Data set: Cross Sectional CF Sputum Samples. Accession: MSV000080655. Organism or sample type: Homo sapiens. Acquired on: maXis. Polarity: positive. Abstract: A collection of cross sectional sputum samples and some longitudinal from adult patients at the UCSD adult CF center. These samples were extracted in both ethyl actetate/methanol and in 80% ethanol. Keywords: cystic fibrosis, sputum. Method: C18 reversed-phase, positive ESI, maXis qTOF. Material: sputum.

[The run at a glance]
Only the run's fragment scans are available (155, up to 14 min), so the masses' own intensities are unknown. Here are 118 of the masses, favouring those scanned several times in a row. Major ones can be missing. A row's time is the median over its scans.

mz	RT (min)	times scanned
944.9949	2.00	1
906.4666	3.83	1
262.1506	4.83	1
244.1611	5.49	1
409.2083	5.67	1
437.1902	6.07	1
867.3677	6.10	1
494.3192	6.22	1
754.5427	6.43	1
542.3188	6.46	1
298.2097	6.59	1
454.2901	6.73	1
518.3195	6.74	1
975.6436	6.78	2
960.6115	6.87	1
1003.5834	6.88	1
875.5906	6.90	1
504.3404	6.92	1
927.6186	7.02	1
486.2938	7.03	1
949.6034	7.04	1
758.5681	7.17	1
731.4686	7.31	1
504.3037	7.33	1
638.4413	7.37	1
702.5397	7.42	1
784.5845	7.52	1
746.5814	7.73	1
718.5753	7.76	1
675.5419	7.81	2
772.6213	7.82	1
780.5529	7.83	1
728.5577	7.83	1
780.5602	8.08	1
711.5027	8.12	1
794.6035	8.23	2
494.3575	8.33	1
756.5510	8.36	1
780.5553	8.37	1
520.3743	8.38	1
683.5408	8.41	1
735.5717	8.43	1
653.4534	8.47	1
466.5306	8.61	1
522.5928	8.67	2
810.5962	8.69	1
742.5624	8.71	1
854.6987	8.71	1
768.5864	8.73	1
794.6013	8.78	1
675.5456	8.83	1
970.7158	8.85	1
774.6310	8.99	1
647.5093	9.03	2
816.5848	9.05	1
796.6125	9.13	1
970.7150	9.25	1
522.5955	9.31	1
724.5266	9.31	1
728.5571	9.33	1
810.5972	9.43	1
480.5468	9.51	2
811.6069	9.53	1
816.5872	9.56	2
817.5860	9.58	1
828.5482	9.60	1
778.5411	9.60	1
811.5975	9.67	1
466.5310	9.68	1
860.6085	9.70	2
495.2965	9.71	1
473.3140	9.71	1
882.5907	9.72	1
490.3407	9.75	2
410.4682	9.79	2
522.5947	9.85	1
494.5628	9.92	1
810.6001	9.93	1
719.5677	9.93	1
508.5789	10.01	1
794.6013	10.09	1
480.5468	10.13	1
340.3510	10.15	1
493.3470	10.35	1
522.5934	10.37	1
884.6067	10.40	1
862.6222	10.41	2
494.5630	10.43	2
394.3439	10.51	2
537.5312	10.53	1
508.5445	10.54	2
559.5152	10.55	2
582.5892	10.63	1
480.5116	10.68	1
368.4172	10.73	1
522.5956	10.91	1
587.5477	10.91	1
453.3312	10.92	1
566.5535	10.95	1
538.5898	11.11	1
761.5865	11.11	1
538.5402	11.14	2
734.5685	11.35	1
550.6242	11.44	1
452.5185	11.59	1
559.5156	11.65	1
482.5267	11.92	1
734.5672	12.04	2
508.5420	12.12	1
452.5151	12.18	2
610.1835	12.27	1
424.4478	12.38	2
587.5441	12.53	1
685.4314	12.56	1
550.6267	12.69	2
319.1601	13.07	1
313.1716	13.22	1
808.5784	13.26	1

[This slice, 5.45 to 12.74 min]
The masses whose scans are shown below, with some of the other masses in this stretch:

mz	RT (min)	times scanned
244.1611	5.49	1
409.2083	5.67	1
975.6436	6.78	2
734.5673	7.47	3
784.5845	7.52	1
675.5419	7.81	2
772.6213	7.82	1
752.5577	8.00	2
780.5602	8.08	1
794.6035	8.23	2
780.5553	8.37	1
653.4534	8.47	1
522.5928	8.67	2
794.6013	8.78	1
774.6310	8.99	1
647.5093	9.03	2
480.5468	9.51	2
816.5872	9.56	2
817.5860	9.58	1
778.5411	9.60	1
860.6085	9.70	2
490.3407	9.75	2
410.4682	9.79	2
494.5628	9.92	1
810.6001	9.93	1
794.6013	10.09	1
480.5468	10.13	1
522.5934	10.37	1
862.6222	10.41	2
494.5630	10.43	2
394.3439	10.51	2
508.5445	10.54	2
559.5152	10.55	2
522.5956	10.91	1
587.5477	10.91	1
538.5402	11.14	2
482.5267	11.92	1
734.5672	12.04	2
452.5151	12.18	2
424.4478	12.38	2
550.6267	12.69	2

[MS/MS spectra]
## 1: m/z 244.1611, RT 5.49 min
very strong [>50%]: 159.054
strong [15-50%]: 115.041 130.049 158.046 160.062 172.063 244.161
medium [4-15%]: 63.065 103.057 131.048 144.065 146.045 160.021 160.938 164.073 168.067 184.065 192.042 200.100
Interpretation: Unknown.

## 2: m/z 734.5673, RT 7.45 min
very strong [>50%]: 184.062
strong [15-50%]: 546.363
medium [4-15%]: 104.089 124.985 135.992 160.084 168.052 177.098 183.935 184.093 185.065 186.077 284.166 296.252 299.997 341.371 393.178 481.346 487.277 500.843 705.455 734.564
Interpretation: Ion formula probably C40H81NO8P+. This scan alone may not settle the call. Some main peaks are unassigned, so the spectrum may be mixed.

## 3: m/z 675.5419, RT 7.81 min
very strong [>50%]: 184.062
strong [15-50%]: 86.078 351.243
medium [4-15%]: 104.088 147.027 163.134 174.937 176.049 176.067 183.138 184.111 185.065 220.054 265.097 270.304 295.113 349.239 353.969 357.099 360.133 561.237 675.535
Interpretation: The ion is C37H76N2O6P+. This scan alone may not settle the call.

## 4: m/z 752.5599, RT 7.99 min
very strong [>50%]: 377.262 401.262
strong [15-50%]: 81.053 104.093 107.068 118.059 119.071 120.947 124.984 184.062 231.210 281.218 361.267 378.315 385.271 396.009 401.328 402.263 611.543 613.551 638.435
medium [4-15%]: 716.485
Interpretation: Ion formula probably C43H79NO7P+.

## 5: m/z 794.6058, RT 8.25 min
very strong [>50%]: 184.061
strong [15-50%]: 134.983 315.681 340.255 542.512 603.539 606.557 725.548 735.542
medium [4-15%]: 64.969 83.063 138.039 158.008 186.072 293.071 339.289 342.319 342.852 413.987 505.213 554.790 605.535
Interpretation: Ion formula probably C46H85NO7P+. This scan alone may not settle the call.

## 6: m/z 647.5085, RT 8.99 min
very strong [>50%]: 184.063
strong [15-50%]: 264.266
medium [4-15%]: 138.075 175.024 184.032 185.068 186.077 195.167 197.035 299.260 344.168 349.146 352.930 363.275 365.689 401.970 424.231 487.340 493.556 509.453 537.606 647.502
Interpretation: Ion formula probably C35H72N2O6P+. This scan alone may not settle the call.

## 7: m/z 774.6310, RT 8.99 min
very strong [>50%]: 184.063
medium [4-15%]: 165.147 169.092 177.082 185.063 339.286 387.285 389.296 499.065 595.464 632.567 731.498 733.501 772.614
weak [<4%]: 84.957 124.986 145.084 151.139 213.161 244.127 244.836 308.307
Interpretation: Ion formula probably C44H89NO7P+. This scan alone may not settle the call. Some main peaks are unassigned, so the spectrum may be mixed.

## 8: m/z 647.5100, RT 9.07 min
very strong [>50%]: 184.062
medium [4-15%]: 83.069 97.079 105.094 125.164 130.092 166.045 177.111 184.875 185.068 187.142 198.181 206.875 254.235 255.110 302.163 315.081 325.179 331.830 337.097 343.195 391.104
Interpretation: Ion formula probably C35H72N2O6P+. This scan alone may not settle the call.

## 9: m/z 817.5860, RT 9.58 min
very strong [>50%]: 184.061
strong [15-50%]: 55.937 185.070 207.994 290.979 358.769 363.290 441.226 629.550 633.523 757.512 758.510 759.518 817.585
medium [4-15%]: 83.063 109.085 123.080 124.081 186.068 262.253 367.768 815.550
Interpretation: Ion formula probably C47H82N2O7P+. Another ion of the same compound would help confirm this. Estimated probability 0.56.
Annotated peaks: 817.585 precursor | 759.518 C44H74NO7P+• | 758.510 C44H73NO7P+ | 757.512 C45H74O7P+ | 262.253 C18H32N+ | 185.070 C11H9N2O+ | 123.080 C8H11O+

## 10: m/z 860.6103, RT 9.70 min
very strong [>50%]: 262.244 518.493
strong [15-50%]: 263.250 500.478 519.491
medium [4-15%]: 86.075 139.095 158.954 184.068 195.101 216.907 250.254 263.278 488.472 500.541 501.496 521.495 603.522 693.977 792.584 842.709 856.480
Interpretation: Probably Hex2Cer 34:2;O2, C46H85NO13, as [M+H]+.

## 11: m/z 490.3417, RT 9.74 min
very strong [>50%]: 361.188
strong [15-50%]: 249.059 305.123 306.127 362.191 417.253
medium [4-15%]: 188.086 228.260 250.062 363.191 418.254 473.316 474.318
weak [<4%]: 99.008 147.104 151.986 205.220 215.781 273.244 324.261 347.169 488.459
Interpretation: The ion is C31H44N3O2+. This scan alone may not settle the call.

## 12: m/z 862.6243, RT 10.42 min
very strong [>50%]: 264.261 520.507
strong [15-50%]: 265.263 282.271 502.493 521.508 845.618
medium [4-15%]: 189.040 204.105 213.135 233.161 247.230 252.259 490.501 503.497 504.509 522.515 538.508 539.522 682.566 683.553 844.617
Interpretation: Probably Hex2Cer 34:1;O2, C46H87NO13, as [M+H]+.

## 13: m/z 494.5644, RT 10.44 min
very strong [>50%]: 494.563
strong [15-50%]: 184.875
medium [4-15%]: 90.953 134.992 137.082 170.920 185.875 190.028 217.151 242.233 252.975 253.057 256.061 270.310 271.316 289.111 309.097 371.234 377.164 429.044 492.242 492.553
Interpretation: Ion formula probably C34H72N+.

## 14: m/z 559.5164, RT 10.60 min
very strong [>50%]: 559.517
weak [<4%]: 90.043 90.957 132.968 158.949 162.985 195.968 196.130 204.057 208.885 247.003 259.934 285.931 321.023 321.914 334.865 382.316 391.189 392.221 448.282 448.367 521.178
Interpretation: Ion formula probably C34H68N2NaO2+. Another ion of the same compound would help confirm this.

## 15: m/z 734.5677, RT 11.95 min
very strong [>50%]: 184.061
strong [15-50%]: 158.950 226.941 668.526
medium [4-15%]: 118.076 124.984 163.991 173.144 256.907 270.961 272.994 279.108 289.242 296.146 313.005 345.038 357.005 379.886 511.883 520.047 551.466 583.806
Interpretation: Tentatively the lipid PC 32:0 (C40H80NO8P, [M+H]+).

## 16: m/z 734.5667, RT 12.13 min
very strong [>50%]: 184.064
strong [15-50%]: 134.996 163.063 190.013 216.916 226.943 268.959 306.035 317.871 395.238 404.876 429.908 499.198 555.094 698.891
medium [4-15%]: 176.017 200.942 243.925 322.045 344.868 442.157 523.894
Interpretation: Ion formula probably C40H81NO8P+. Some main peaks are unassigned, so the spectrum may be mixed.

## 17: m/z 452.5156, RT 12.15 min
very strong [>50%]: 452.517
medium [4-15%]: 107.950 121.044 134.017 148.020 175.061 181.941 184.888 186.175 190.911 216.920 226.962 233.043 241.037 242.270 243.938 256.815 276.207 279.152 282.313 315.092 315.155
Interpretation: Ion formula probably C31H66N+. This scan alone may not settle the call. Some main peaks are unassigned, so the spectrum may be mixed.

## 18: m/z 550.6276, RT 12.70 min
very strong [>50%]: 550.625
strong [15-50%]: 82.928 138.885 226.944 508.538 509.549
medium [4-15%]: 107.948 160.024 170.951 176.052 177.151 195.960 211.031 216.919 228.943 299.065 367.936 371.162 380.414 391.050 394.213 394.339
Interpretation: Ion formula probably C38H80N+. Some main peaks are unassigned, so the spectrum may be mixed.

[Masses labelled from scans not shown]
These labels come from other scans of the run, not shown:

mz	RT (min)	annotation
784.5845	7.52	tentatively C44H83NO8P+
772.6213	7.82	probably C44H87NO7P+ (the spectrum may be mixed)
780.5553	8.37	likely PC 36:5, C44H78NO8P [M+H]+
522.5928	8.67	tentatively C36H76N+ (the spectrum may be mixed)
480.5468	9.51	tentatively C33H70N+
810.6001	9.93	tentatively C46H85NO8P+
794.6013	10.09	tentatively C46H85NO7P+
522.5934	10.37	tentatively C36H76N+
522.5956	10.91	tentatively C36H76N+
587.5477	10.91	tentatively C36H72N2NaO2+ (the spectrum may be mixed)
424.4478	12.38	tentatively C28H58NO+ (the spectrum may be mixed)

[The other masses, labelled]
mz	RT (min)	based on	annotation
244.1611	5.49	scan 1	not assigned
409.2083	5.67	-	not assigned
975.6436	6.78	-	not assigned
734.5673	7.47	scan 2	tentatively C40H81NO8P+ (the spectrum may be mixed)
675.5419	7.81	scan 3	probably C37H76N2O6P+
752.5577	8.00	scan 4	tentatively C43H79NO7P+
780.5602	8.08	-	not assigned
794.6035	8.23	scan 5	tentatively C46H85NO7P+
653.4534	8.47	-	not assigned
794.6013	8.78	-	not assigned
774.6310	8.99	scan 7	tentatively C44H89NO7P+ (the spectrum may be mixed)
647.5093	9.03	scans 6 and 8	tentatively C35H72N2O6P+
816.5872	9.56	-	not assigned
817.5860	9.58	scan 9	tentatively C47H82N2O7P+
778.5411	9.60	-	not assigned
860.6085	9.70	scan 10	likely Hex2Cer 34:2;O2, C46H85NO13 [M+H]+
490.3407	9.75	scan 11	probably C31H44N3O2+
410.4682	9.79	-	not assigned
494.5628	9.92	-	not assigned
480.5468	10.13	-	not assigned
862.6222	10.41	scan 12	likely Hex2Cer 34:1;O2, C46H87NO13 [M+H]+
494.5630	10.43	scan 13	tentatively C34H72N+
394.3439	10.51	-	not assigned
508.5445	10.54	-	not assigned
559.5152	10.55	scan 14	tentatively C34H68N2NaO2+
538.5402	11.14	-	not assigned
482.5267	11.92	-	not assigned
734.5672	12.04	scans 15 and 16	tentatively PC 32:0, C40H80NO8P [M+H]+
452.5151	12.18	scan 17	tentatively C31H66N+ (the spectrum may be mixed)
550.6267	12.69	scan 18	tentatively C38H80N+ (the spectrum may be mixed)